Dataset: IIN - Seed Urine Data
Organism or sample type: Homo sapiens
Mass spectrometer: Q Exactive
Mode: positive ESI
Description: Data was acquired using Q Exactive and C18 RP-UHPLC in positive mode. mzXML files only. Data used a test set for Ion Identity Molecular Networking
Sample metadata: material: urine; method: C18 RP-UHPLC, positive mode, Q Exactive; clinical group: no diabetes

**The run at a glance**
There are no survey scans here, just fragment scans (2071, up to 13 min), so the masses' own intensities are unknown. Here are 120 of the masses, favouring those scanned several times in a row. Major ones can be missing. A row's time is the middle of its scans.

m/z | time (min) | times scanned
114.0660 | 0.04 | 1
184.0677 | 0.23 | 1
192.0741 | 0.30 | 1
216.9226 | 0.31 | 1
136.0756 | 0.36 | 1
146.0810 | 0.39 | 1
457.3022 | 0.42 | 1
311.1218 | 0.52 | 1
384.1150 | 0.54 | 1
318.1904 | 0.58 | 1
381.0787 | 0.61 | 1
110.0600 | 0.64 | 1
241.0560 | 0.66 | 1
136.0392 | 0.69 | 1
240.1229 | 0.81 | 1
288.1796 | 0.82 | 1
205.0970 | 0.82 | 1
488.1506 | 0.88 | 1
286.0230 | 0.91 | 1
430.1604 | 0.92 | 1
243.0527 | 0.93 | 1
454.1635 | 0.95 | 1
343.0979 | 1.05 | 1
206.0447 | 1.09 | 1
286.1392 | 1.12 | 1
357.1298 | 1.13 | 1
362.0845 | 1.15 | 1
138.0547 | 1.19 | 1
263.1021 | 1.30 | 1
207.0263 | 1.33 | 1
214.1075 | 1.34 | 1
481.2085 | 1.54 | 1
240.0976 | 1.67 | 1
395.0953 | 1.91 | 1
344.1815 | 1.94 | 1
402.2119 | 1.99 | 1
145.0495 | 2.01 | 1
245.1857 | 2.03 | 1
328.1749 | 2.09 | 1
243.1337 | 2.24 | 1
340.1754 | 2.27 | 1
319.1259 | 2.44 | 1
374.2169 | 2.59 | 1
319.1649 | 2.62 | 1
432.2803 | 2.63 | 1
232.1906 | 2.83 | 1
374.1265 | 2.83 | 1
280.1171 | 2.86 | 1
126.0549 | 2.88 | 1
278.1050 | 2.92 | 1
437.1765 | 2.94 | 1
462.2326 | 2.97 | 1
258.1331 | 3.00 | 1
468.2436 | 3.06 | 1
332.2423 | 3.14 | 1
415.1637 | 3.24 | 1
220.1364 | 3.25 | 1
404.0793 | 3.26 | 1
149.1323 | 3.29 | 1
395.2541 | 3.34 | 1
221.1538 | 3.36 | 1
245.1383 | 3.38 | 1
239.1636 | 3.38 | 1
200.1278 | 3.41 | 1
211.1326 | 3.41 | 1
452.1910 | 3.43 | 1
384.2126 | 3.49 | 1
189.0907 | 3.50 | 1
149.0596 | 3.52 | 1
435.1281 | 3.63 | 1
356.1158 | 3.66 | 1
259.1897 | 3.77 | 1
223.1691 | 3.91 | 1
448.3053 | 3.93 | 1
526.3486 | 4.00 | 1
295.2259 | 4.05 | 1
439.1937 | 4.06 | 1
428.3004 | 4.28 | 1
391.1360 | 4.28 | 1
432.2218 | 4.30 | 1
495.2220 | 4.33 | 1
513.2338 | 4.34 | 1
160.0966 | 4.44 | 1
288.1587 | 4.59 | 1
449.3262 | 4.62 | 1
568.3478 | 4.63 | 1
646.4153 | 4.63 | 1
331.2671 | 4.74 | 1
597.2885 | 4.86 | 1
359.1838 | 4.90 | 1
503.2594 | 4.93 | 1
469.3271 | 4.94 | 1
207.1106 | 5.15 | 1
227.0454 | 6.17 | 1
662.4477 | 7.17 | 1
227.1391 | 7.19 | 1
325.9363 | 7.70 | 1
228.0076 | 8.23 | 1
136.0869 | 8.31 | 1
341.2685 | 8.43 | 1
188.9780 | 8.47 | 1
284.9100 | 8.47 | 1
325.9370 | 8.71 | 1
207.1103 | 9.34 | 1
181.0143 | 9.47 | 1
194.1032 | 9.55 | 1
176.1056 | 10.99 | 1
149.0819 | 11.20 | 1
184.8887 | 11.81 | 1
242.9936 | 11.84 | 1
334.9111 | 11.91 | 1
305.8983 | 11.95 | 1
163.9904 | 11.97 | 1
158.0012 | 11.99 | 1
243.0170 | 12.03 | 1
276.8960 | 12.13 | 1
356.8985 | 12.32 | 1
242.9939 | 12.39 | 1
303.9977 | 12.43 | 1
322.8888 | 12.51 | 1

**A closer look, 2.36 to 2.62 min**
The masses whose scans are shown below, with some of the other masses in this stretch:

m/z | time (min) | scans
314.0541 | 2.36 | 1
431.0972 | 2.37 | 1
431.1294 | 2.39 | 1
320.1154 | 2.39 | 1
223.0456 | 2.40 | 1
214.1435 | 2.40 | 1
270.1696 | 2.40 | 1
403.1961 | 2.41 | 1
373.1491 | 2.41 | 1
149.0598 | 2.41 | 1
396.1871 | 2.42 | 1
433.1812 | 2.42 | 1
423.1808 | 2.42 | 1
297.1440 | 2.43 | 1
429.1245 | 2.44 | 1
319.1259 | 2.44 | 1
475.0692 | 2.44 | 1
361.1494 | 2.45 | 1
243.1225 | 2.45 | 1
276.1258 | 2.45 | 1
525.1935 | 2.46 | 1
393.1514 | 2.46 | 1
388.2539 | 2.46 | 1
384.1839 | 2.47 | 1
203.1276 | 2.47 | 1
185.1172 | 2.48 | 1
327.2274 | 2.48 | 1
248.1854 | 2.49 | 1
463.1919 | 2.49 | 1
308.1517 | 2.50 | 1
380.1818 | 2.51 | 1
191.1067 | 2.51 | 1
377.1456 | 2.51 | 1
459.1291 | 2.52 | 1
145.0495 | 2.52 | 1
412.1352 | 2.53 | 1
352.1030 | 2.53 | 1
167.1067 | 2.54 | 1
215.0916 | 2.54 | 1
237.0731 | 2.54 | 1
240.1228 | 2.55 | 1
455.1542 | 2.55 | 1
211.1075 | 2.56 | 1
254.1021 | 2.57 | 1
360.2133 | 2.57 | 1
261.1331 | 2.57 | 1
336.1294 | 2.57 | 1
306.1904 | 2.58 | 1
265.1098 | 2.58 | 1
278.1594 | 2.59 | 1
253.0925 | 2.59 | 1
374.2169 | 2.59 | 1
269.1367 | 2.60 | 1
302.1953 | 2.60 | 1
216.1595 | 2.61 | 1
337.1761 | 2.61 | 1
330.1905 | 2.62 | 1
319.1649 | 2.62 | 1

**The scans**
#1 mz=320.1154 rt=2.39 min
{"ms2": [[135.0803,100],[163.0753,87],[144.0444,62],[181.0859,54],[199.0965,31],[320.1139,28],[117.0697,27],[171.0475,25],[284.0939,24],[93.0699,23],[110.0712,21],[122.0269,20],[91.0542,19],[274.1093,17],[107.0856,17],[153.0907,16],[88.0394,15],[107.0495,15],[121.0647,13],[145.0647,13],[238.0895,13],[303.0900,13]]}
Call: Ion C13H22NO6S+, likely [M+H]+ of C13H21NO6S; structure open. Estimated probability 0.95. Likely class: Carboxylic acids and derivatives.
Assigned peaks: 88.0394: C3H6NO2+ | 91.0542: C7H7+ | 93.0699: C7H9+ | 107.0495: C7H7O+ | 107.0856: C8H11+ | 117.0697: C9H9+ | 121.0647: C8H9O+ | 122.0269: C3H8NO2S+ | 135.0803: C9H11O+ | 144.0444: C9H6NO+ | 145.0647: C10H9O+ | 153.0907: C9H13O2+ | 163.0753: C10H11O2+ | 171.0475: C8H11O2S+ | 181.0859: C10H13O3+ | 199.0965: C10H15O4+ | 238.0895: C12H16NO2S+ | 284.0939: C13H18NO4S+ (2 H2O lost) | 303.0900: C13H19O6S+ (NH3 lost) | 320.1139: precursor

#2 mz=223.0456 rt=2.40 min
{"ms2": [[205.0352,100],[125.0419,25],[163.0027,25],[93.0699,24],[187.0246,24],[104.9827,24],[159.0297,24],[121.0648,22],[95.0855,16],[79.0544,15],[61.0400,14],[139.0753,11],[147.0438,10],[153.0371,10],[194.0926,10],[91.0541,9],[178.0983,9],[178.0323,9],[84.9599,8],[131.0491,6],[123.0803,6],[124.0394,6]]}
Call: Ion C8H15O3S2+, likely [M+H]+ of C8H14O3S2; structure open. Estimated probability 0.94. Likely class: Dithiolanes.
Assigned peaks: 79.0544: C6H7+ | 91.0541: C7H7+ | 93.0699: C7H9+ | 95.0855: C7H11+ | 104.9827: C3H5S2+ | 121.0648: C8H9O+ | 123.0803: C8H11O+ | 125.0419: C7H9S+ | 139.0753: C8H11O2+ | 153.0371: C8H9OS+ | 159.0297: C7H11S2+ (CH2O2 + H2O lost) | 187.0246: C8H11OS2+ (2 H2O lost) | 205.0352: C8H13O2S2+ (H2O lost)
Possible structures for C8H14O3S2 [M+H]+ (probability): 0.05 O=C(O)CCC(O)CC1CCSS1 (in silico) | 0.04 5-(dithiolan-3-yl)-3-hydroxypentanoic acid, O=C(O)CC(O)CCC1CCSS1 | 0.04 5-(1-oxodithiolan-3-yl)pentanoic acid, O=C(O)CCCCC1CC[S+]([O-])S1 | 0.87 not listed

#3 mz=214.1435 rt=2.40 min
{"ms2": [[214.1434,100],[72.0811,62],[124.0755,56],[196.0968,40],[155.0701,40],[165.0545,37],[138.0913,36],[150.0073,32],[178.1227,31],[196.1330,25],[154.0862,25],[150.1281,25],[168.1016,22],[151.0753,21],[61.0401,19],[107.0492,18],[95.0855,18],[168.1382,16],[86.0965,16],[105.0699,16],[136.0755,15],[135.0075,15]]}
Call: Ion C11H20NO3+, likely [M+H]+ of C11H19NO3; structure open. Estimated probability 0.84.
Assigned peaks: 72.0811: C4H10N+ | 86.0965: C5H12N+ | 95.0855: C7H11+ | 105.0699: C8H9+ | 107.0492: C7H7O+ | 124.0755: C7H10NO+ (C4H10O2 lost) | 136.0755: C8H10NO+ | 138.0913: C8H12NO+ (C3H8O2 lost) | 150.1281: C10H16N+ (CH2O2 + H2O lost) | 151.0753: C9H11O2+ | 154.0862: C8H12NO2+ (C3H8O lost) | 155.0701: C8H11O3+ (C3H9N lost) | 168.1016: C9H14NO2+ (C2H6O lost) | 168.1382: C10H18NO+ (CH2O2 lost) | 178.1227: C11H16NO+ (2 H2O lost) | 196.1330: C11H18NO2+ (H2O lost) | 214.1434: precursor

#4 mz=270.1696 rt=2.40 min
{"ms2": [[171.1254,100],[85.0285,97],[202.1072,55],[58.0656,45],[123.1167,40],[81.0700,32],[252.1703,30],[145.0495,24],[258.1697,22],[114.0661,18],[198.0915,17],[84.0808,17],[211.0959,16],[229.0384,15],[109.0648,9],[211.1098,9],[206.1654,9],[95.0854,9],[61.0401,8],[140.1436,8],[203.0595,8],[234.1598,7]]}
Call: [M+H]+ of CAR 7:2, C14H23NO4 (rule-based lipid annotation). Double-bond position and branching are not determined.
Assigned peaks: 58.0656: C3H8N+ | 81.0700: C6H9+ | 84.0808: C5H10N+ | 85.0285: C4H5O2+ | 95.0854: C7H11+ | 109.0648: C7H9O+ | 123.1167: C9H15+ | 140.1436: C9H18N+ | 145.0495: C6H9O4+ | 202.1072: C9H16NO4+ (C5H8 lost) | 211.0959: C11H15O4+ (C3H9N lost)

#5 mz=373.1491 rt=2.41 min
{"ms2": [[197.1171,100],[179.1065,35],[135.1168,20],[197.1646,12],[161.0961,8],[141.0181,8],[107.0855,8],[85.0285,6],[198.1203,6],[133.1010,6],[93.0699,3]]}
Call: Ion C17H25O9+, likely [M+H]+ of C17H24O9; structure open. Estimated probability 0.99.
Assigned peaks: 85.0285: C4H5O2+ | 107.0855: C8H11+ | 133.1010: C10H13+ | 135.1168: C10H15+ | 141.0181: C6H5O4+ | 161.0961: C11H13O+ | 179.1065: C11H15O2+ | 197.1171: C11H17O3+
Possible structures for C17H24O9 [M+H]+ (probability): 0.18 CC1(C)CC(OC2OC(C(=O)O)C(O)C(O)C2O)CC2(C)OC(=O)C=C12 (in silico) | 0.82 not listed

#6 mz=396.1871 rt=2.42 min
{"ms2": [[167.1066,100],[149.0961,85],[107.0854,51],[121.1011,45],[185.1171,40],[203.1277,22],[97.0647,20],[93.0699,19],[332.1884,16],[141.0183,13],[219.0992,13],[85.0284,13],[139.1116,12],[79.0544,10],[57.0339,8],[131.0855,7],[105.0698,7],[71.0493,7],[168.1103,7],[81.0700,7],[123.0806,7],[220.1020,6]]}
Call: Ion C16H30NO10+, likely [M+NH4]+ of C16H26O10; structure open. Estimated probability 0.99.
Assigned peaks: 57.0339: C3H5O+ | 71.0493: C4H7O+ | 79.0544: C6H7+ | 81.0700: C6H9+ | 85.0284: C4H5O2+ | 93.0699: C7H9+ | 97.0647: C6H9O+ | 105.0698: C8H9+ | 107.0854: C8H11+ | 121.1011: C9H13+ | 123.0806: C8H11O+ | 131.0855: C10H11+ | 139.1116: C9H15O+ | 141.0183: C6H5O4+ | 149.0961: C10H13O+ | 167.1066: C10H15O2+ | 185.1171: C10H17O3+ | 203.1277: C10H19O4+

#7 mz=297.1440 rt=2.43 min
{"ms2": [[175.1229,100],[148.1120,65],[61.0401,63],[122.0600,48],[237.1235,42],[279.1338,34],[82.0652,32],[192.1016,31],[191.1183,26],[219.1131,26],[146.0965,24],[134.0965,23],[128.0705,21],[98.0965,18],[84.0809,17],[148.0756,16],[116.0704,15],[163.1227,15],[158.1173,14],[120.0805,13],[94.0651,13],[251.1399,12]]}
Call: Ion C14H21N2O5+, likely [M+H]+ of C14H20N2O5; structure open. Estimated probability 0.77.
Assigned peaks: 82.0652: C5H8N+ | 84.0809: C5H10N+ | 94.0651: C6H8N+ | 98.0965: C6H12N+ | 116.0704: C5H10NO2+ | 120.0805: C8H10N+ | 122.0600: C7H8NO+ | 128.0705: C6H10NO2+ | 134.0965: C9H12N+ | 146.0965: C10H12N+ | 148.0756: C9H10NO+ | 148.1120: C10H14N+ | 158.1173: C8H16NO2+ | 163.1227: C10H15N2+ | 175.1229: C11H15N2+ | 191.1183: C11H15N2O+ | 192.1016: C11H14NO2+ | 219.1131: C12H15N2O2+ (C2H6O3 lost) | 237.1235: C12H17N2O3+ (C2H4O2 lost) | 251.1399: C13H19N2O3+ (CH2O2 lost) | 279.1338: C14H19N2O4+ (H2O lost)
Possible structures for C14H20N2O5 [M+H]+ (probability): 0.07 CC(=O)NC(CCCCn1c(C=O)ccc1CO)C(=O)O (in silico) | 0.03 CC(=O)OCc1ccc(C=O)n1CCCCC(N)C(=O)O (in silico) | 0.90 not listed

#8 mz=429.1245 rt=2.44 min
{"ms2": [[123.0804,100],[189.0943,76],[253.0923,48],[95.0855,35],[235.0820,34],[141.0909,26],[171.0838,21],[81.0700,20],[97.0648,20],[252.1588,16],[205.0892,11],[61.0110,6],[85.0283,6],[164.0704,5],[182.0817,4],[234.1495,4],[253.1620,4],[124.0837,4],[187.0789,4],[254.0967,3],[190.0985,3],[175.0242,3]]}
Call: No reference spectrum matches. No confident formula. Losses from the precursor: C6H8O6 to 253.0923. Small ions: 141.0909 C8H13O2+, 123.0804 C8H11O+, 97.0648 C6H9O+, 95.0855 C7H11+, 85.0283 C4H5O2+, 81.0700 C6H9+.

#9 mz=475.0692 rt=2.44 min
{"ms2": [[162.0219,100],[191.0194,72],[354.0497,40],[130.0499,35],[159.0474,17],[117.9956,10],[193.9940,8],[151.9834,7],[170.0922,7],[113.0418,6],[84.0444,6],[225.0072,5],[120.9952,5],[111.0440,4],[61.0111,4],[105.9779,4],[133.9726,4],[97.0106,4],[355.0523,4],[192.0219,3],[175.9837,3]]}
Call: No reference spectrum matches. No confident formula. Small ions: 170.0922 C7H12N3O2+, 130.0499 C5H8NO3+, 84.0444 C4H6NO+.

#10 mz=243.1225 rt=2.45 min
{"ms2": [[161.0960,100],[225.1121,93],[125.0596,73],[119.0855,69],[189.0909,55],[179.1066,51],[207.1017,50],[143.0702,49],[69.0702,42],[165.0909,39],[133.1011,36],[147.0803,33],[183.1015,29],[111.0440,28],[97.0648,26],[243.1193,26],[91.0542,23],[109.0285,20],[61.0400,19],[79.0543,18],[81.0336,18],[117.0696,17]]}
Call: Formula C12H18O5 ([M+H]+), rings plus double bonds: 4. No structure assigned.
Assigned peaks: 69.0702: C5H9+ | 79.0543: C6H7+ | 81.0336: C5H5O+ | 91.0542: C7H7+ | 97.0648: C6H9O+ | 109.0285: C6H5O2+ | 111.0440: C6H7O2+ | 117.0696: C9H9+ | 119.0855: C9H11+ | 125.0596: C7H9O2+ | 133.1011: C10H13+ | 143.0702: C7H11O3+ | 147.0803: C10H11O+ | 161.0960: C11H13O+ | 165.0909: C10H13O2+ (C2H6O3 lost) | 179.1066: C11H15O2+ (CH2O2 + H2O lost) | 183.1015: C10H15O3+ (C2H4O2 lost) | 189.0909: C12H13O2+ (3 H2O lost) | 207.1017: C12H15O3+ (2 H2O lost) | 225.1121: C12H17O4+ (H2O lost)

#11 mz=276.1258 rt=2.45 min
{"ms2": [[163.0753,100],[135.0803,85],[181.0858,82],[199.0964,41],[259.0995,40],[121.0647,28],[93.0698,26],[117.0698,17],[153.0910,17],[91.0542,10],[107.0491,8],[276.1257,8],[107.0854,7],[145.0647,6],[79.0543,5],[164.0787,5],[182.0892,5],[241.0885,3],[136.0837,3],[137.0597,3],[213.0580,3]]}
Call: Ion C12H22NO4S+, likely [M+NH4]+ of C12H18O4S; structure open. Estimated probability 0.93.
Assigned peaks: 79.0543: C6H7+ | 91.0542: C7H7+ | 93.0698: C7H9+ | 107.0491: C7H7O+ | 107.0854: C8H11+ | 117.0698: C9H9+ | 121.0647: C8H9O+ | 135.0803: C9H11O+ | 145.0647: C10H9O+ | 153.0910: C9H13O2+ | 163.0753: C10H11O2+ | 181.0858: C10H13O3+ | 199.0964: C10H15O4+ (C2H7NS lost) | 259.0995: C12H19O4S+ (NH3 lost) | 276.1257: precursor

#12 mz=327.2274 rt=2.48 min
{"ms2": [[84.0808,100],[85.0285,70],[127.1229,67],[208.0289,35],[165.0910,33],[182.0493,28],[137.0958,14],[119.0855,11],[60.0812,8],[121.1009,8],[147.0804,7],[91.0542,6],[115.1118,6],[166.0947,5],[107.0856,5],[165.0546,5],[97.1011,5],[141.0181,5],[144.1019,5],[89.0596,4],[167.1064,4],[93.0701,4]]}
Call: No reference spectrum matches. Candidate ion formulas, none certain: C17H31N2O4+, score 0.34. Small ions: 127.1229 C7H15N2+, 121.1009 C9H13+, 119.0855 C9H11+, 115.1118 C7H15O+, 107.0856 C8H11+, 97.1011 C7H13+, 91.0542 C7H7+, 85.0285 C4H5O2+, 84.0808 C5H10N+, 60.0812 C3H10N+. Commonly read as 85.0285 (the acylcarnitine marker), 84.0808 (lysine or pipecolate immonium), though other structures fit.

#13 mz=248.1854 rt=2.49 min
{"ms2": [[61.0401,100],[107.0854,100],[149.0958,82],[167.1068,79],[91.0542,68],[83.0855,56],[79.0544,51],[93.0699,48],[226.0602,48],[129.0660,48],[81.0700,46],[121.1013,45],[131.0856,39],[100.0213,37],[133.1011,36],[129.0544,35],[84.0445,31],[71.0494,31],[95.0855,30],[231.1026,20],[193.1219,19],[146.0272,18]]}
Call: Ion formula probably C12H26NO4+. This scan alone may not settle the call. Estimated probability 0.72.
Assigned peaks: 71.0494: C4H7O+ | 79.0544: C6H7+ | 81.0700: C6H9+ | 83.0855: C6H11+ | 84.0445: C4H6NO+ | 91.0542: C7H7+ | 93.0699: C7H9+ | 95.0855: C7H11+ | 107.0854: C8H11+ | 121.1013: C9H13+ | 129.0544: C6H9O3+ | 131.0856: C10H11+ | 133.1011: C10H13+ | 149.0958: C10H13O+ | 167.1068: C10H15O2+

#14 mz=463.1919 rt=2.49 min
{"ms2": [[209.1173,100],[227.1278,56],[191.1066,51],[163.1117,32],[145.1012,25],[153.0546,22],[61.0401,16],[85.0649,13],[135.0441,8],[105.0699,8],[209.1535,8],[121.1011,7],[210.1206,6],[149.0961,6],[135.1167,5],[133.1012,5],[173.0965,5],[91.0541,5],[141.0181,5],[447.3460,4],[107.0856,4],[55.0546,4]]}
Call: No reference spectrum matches. Candidate ion formulas, none certain: C19H31N2O11+, score 0.80. The first would be C19H30N2O11 as [M+H]+. Assuming C19H31N2O11+: assigned ions: 227.1278 C12H19O4+, 209.1535 C13H21O2+, 209.1173 C12H17O3+, 191.1066 C12H15O2+, 173.0965 C12H13O+, 163.1117 C11H15O+, 153.0546 C8H9O3+, 149.0961 C10H13O+, 145.1012 C11H13+, 141.0181 C6H5O4+, 135.1167 C10H15+, 135.0441 C8H7O2+, 133.1012 C10H13+, 121.1011 C9H13+, 107.0856 C8H11+, 105.0699 C8H9+, 91.0541 C7H7+, 85.0649 C5H9O+, 55.0546 C4H7+.

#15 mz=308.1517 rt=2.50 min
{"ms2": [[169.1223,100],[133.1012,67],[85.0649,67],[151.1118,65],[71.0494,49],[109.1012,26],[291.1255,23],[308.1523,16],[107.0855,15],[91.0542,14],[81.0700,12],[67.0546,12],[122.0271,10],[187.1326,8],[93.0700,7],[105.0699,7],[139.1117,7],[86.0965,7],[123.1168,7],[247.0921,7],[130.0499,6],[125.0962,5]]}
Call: Ion formula C13H26NO5S+; adduct and structure open. Estimated probability 0.98. Likely class: Carboxylic acids and derivatives.
Assigned peaks: 67.0546: C5H7+ | 71.0494: C4H7O+ | 81.0700: C6H9+ | 85.0649: C5H9O+ | 86.0965: C5H12N+ | 91.0542: C7H7+ | 93.0700: C7H9+ | 105.0699: C8H9+ | 107.0855: C8H11+ | 109.1012: C8H13+ | 122.0271: C3H8NO2S+ | 123.1168: C9H15+ | 125.0962: C8H13O+ | 130.0499: C5H8NO3+ | 133.1012: C10H13+ | 139.1117: C9H15O+ | 151.1118: C10H15O+ | 169.1223: C10H17O2+ | 187.1326: C10H19O3+ | 291.1255: C13H23O5S+ (NH3 lost) | 308.1523: precursor

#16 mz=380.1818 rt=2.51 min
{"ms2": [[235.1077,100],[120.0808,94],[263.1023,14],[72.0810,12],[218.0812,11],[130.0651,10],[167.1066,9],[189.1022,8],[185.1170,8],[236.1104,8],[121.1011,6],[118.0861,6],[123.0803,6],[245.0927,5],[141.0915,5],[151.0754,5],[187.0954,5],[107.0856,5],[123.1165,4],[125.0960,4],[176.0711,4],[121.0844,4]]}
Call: Ion C18H26N3O6+, likely [M+H]+ of C18H25N3O6; structure open. Estimated probability 0.96.
Assigned peaks: 72.0810: C4H10N+ | 107.0856: C8H11+ | 118.0861: C5H12NO2+ | 120.0808: C8H10N+ | 121.1011: C9H13+ | 123.0803: C8H11O+ | 123.1165: C9H15+ | 125.0960: C8H13O+ | 130.0651: C9H8N+ | 141.0915: C8H13O2+ | 151.0754: C9H11O2+ | 167.1066: C10H15O2+ | 176.0711: C10H10NO2+ | 185.1170: C10H17O3+ | 189.1022: C11H13N2O+ | 218.0812: C12H12NO3+ | 235.1077: C12H15N2O3+ | 245.0927: C13H13N2O3+ | 263.1023: C13H15N2O4+
Possible structures for C18H25N3O6 [M+H]+ (probability): 0.46 Asp-Phe-Val, CC(C)C(NC(=O)C(Cc1ccccc1)NC(=O)C(N)CC(=O)O)C(=O)O | 0.54 not listed

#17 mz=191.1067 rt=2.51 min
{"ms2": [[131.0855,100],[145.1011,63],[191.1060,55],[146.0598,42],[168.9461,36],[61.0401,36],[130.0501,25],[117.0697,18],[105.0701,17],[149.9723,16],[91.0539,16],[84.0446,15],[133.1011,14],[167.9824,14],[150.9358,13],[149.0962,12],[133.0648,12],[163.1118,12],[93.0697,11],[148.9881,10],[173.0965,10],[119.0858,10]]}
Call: Ion formula C12H15O2+; adduct and structure open. Estimated probability 1.00.
Assigned peaks: 91.0539: C7H7+ | 93.0697: C7H9+ (C5H6O2 lost) | 105.0701: C8H9+ (C4H6O2 lost) | 117.0697: C9H9+ (C3H6O2 lost) | 119.0858: C9H11+ (C3H4O2 lost) | 131.0855: C10H11+ (C2H4O2 lost) | 133.0648: C9H9O+ (C3H6O lost) | 133.1011: C10H13+ (C2H2O2 lost) | 145.1011: C11H13+ (CH2O2 lost) | 149.0962: C10H13O+ (C2H2O lost) | 163.1118: C11H15O+ (CO lost) | 173.0965: C12H13O+ (H2O lost) | 191.1060: precursor

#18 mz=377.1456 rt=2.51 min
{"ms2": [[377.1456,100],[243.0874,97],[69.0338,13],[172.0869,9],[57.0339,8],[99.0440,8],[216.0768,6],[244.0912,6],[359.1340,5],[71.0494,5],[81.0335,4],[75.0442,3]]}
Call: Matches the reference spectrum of Riboflavin. Formula C17H20N4O6, ion [M+H]+, structure c1c(C)c(C)cc2nc3c(O)nc(=O)nc-3n(CC(O)C(O)C(O)CO)c12.
Assigned peaks: 57.0339: C3H5O+ | 69.0338: C4H5O+ | 71.0494: C4H7O+ | 75.0442: C3H7O2+ | 81.0335: C5H5O+ | 99.0440: C5H7O2+ | 172.0869: C10H10N3+ | 216.0768: C11H10N3O2+ | 243.0874: C12H11N4O2+ | 359.1340: C17H19N4O5+ (H2O lost) | 377.1456: precursor

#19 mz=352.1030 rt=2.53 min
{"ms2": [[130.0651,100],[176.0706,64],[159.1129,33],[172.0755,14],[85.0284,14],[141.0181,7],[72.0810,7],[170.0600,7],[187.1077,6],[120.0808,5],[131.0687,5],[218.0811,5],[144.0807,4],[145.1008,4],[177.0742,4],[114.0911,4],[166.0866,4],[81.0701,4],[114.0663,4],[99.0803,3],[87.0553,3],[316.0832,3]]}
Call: Ion C16H18NO8+, likely [M+H]+ of C16H17NO8; structure open. Estimated probability 0.99.
Assigned peaks: 72.0810: C4H10N+ | 85.0284: C4H5O2+ | 114.0911: C6H12NO+ | 120.0808: C8H10N+ | 130.0651: C9H8N+ | 141.0181: C6H5O4+ | 144.0807: C10H10N+ | 145.1008: C11H13+ | 170.0600: C11H8NO+ | 172.0755: C11H10NO+ | 176.0706: C10H10NO2+ | 218.0811: C12H12NO3+
Possible structures for C16H17NO8 [M+H]+ (probability): 0.19 O=C(O)Cc1cn(C2OC(C(=O)O)C(O)C(O)C2O)c2ccccc12 (in silico) | 0.04 Indolylacetylglucuronide, O=C(Cc1c[nH]c2ccccc12)OC1OC(C(=O)O)C(O)C(O)C1O | 0.77 not listed

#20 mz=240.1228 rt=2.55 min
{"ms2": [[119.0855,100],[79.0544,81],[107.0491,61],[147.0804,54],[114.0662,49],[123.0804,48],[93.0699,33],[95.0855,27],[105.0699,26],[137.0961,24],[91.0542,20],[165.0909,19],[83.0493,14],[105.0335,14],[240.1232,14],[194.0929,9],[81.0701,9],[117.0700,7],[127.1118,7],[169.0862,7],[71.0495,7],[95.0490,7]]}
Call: Ion formula C12H18NO4+; adduct and structure open. Estimated probability 1.00. Likely class: Carboxylic acids and derivatives.
Assigned peaks: 71.0495: C4H7O+ | 79.0544: C6H7+ | 81.0701: C6H9+ | 83.0493: C5H7O+ | 91.0542: C7H7+ | 93.0699: C7H9+ | 95.0490: C6H7O+ | 95.0855: C7H11+ | 105.0335: C7H5O+ | 105.0699: C8H9+ | 107.0491: C7H7O+ | 117.0700: C9H9+ | 119.0855: C9H11+ | 123.0804: C8H11O+ | 127.1118: C8H15O+ | 137.0961: C9H13O+ | 147.0804: C10H11O+ (C2H7NO3 lost) | 165.0909: C10H13O2+ (C2H5NO2 lost) | 169.0862: C9H13O3+ (C3H5NO lost) | 240.1232: precursor

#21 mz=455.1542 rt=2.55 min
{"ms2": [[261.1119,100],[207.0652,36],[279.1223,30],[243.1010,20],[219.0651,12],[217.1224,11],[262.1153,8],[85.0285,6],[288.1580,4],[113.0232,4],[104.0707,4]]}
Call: Ion C21H27O11+, likely [M+H]+ of C21H26O11; structure open. Estimated probability 0.87.
Assigned peaks: 85.0285: C4H5O2+ | 113.0232: C5H5O3+ | 207.0652: C11H11O4+ | 217.1224: C14H17O2+ | 219.0651: C12H11O4+ | 243.1010: C15H15O3+ | 261.1119: C15H17O4+ | 279.1223: C15H19O5+

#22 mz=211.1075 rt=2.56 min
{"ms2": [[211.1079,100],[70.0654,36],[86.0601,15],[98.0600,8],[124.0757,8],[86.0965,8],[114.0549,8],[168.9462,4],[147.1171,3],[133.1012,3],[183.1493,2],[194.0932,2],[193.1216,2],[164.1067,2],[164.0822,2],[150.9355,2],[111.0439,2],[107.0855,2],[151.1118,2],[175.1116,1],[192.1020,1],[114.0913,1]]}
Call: Ion C10H15N2O3+, likely [M+H]+ of C10H14N2O3; structure open. Estimated probability 0.95. Likely class: Carboxylic acids and derivatives.
Assigned peaks: 70.0654: C4H8N+ | 86.0601: C4H8NO+ | 86.0965: C5H12N+ | 98.0600: C5H8NO+ | 107.0855: C8H11+ | 111.0439: C6H7O2+ | 114.0549: C5H8NO2+ (C5H7NO lost) | 124.0757: C7H10NO+ (C3H5NO2 lost) | 211.1079: precursor
Possible structures for C10H14N2O3 [M+H]+ (probability): 0.32 Cyclic-Pro-hyp, O=C1C2CC(O)CN2C(=O)C2CCCN12 | 0.68 not listed

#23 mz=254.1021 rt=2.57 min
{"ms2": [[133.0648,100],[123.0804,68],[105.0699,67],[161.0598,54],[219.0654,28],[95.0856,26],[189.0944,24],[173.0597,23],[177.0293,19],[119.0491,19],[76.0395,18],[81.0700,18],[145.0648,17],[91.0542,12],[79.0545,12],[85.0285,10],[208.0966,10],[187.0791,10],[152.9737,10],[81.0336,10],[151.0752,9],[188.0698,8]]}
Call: Ion formula C12H16NO5+; adduct and structure open. Estimated probability 1.00.
Assigned peaks: 76.0395: C2H6NO2+ | 79.0545: C6H7+ | 81.0336: C5H5O+ | 81.0700: C6H9+ | 85.0285: C4H5O2+ | 91.0542: C7H7+ | 95.0856: C7H11+ | 105.0699: C8H9+ | 119.0491: C8H7O+ | 123.0804: C8H11O+ | 133.0648: C9H9O+ | 145.0648: C10H9O+ | 151.0752: C9H11O2+ | 161.0598: C10H9O2+ (C2H7NO3 lost) | 173.0597: C11H9O2+ | 188.0698: C11H10NO2+ | 208.0966: C11H14NO3+ (CH2O2 lost) | 219.0654: C12H11O4+ (H2O + NH3 lost)

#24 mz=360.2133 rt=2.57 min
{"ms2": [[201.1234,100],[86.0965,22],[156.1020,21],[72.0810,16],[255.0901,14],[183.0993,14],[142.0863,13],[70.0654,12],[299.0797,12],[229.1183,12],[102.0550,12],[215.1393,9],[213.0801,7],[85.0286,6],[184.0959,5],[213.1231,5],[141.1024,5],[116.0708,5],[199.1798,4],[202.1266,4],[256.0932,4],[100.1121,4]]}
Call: Ion C16H30N3O6+, likely [M+H]+ of C16H29N3O6; structure open. Estimated probability 0.94.
Assigned peaks: 70.0654: C4H8N+ | 72.0810: C4H10N+ | 85.0286: C4H5O2+ | 86.0965: C5H12N+ | 102.0550: C4H8NO2+ | 116.0708: C5H10NO2+ | 141.1024: C7H13N2O+ | 142.0863: C7H12NO2+ | 156.1020: C8H14NO2+ | 183.0993: C8H13N3O2+• | 184.0959: C9H14NO3+ | 199.1798: C11H23N2O+ | 201.1234: C9H17N2O3+ | 213.1231: C10H17N2O3+ | 215.1393: C10H19N2O3+ | 229.1183: C10H17N2O4+

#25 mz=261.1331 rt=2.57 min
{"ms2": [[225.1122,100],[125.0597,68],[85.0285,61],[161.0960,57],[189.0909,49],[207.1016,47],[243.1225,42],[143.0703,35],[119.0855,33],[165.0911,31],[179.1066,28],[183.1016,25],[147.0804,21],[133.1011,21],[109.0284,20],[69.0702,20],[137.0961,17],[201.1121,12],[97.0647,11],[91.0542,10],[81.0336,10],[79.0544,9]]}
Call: Ion formula C12H21O6+; adduct and structure open. Estimated probability 0.99.
Assigned peaks: 69.0702: C5H9+ | 79.0544: C6H7+ | 81.0336: C5H5O+ | 85.0285: C4H5O2+ | 91.0542: C7H7+ | 97.0647: C6H9O+ | 109.0284: C6H5O2+ | 119.0855: C9H11+ | 125.0597: C7H9O2+ | 133.1011: C10H13+ | 137.0961: C9H13O+ | 143.0703: C7H11O3+ | 147.0804: C10H11O+ | 161.0960: C11H13O+ | 165.0911: C10H13O2+ | 179.1066: C11H15O2+ | 183.1016: C10H15O3+ (C2H6O3 lost) | 189.0909: C12H13O2+ | 201.1121: C10H17O4+ (C2H4O2 lost) | 207.1016: C12H15O3+ (3 H2O lost) | 225.1122: C12H17O4+ (2 H2O lost) | 243.1225: C12H19O5+ (H2O lost)

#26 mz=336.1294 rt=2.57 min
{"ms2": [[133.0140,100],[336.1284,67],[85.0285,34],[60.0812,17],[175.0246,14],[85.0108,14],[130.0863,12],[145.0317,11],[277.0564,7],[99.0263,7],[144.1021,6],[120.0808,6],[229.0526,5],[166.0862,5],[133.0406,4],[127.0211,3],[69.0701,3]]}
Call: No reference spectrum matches. Candidate ion formulas, none certain: C14H26NO4S2+, score 0.36. Small ions: 144.1021 C7H14NO2+, 130.0863 C6H12NO2+, 120.0808 C8H10N+, 85.0285 C4H5O2+, 60.0812 C3H10N+. Commonly read as 85.0285 (the acylcarnitine marker), though other structures fit.

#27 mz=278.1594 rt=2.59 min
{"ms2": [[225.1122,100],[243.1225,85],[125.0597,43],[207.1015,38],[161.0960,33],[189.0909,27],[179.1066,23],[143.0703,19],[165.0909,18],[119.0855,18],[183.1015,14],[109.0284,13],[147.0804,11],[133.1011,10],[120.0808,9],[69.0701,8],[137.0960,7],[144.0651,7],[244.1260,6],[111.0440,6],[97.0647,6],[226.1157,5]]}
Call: Ion C12H24NO6+, likely [M+NH4]+ of C12H20O6; structure open. Estimated probability 0.99.
Assigned peaks: 69.0701: C5H9+ | 97.0647: C6H9O+ | 109.0284: C6H5O2+ | 111.0440: C6H7O2+ | 119.0855: C9H11+ | 125.0597: C7H9O2+ | 133.1011: C10H13+ | 137.0960: C9H13O+ | 143.0703: C7H11O3+ | 147.0804: C10H11O+ | 161.0960: C11H13O+ | 165.0909: C10H13O2+ | 179.1066: C11H15O2+ | 183.1015: C10H15O3+ | 189.0909: C12H13O2+ | 207.1015: C12H15O3+ | 225.1122: C12H17O4+ (2 H2O + NH3 lost) | 243.1225: C12H19O5+ (H2O + NH3 lost)

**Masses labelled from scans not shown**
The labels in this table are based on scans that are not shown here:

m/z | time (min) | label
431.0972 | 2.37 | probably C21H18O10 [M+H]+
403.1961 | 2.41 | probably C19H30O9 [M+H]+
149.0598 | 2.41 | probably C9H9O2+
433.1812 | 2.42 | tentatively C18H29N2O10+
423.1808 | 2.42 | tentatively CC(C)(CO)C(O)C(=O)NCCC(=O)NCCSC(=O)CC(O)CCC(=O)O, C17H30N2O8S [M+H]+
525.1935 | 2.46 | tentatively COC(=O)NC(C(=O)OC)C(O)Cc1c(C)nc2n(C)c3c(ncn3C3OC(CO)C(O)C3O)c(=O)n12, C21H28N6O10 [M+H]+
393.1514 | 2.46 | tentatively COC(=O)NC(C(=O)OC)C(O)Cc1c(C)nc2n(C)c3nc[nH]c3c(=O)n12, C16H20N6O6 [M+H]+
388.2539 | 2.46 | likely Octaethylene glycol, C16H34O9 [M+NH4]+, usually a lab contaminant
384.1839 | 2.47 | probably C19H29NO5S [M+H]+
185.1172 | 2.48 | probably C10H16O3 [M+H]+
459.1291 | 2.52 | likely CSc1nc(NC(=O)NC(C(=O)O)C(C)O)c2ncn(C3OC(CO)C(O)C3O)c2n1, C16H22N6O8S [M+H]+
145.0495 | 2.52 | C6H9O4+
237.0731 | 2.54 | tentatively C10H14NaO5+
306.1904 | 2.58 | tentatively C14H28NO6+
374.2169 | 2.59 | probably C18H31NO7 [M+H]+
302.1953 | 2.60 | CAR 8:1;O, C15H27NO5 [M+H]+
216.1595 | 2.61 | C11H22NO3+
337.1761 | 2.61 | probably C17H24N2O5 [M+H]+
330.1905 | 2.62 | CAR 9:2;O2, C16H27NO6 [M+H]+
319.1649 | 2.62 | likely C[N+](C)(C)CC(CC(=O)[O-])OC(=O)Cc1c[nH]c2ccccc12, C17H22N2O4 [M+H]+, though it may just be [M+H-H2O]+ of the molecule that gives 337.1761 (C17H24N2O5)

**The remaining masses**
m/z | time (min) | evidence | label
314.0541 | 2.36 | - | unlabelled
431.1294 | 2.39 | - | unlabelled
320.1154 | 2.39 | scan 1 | probably C13H21NO6S [M+H]+
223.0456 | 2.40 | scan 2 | probably C8H14O3S2 [M+H]+
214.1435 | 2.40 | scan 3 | probably C11H19NO3 [M+H]+
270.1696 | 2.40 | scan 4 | CAR 7:2, C14H23NO4 [M+H]+
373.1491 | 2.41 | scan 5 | probably C17H24O9 [M+H]+
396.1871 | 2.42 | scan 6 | probably C16H26O10 [M+NH4]+
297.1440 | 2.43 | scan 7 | probably C14H20N2O5 [M+H]+
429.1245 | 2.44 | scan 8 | unlabelled
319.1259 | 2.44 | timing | probably [M+Na]+ of the molecule that gives 297.1440 (C14H20N2O5)
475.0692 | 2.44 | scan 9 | unlabelled
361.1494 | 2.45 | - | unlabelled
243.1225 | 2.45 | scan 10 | probably C12H18O5 [M+H]+
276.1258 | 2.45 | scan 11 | probably C12H18O4S [M+NH4]+
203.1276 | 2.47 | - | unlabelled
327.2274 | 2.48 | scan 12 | unlabelled
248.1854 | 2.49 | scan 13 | tentatively C12H26NO4+
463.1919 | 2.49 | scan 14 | unlabelled
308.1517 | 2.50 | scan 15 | C13H26NO5S+
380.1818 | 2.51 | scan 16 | probably C18H25N3O6 [M+H]+
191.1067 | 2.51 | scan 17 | C12H15O2+
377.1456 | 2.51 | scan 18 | putatively Riboflavin, C17H20N4O6 [M+H]+
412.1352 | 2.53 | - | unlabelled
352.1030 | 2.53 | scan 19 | probably C16H17NO8 [M+H]+
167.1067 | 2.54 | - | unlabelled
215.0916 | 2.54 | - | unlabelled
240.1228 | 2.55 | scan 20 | C12H18NO4+
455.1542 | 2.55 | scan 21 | probably C21H26O11 [M+H]+
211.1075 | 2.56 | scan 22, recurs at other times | probably C10H14N2O3 [M+H]+ (perhaps background, or a peak's tail)
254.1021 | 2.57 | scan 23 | C12H16NO5+
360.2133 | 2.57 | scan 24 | probably C16H29N3O6 [M+H]+
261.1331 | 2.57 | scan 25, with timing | probably [M+H]+ of the molecule that gives 278.1594 (C12H20O6)
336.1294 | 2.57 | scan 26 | unlabelled
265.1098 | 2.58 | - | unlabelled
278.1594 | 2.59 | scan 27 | probably C12H20O6 [M+NH4]+
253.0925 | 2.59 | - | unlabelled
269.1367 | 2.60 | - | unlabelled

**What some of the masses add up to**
- At 2.43 min, 2 masses probably come from one molecule, C14H20N2O5: 297.1440 [M+H]+ and 319.1259 [M+Na]+.
- At 2.59 min, 2 masses probably come from one molecule, C12H20O6: 278.1594 [M+NH4]+ and 261.1331 [M+H]+.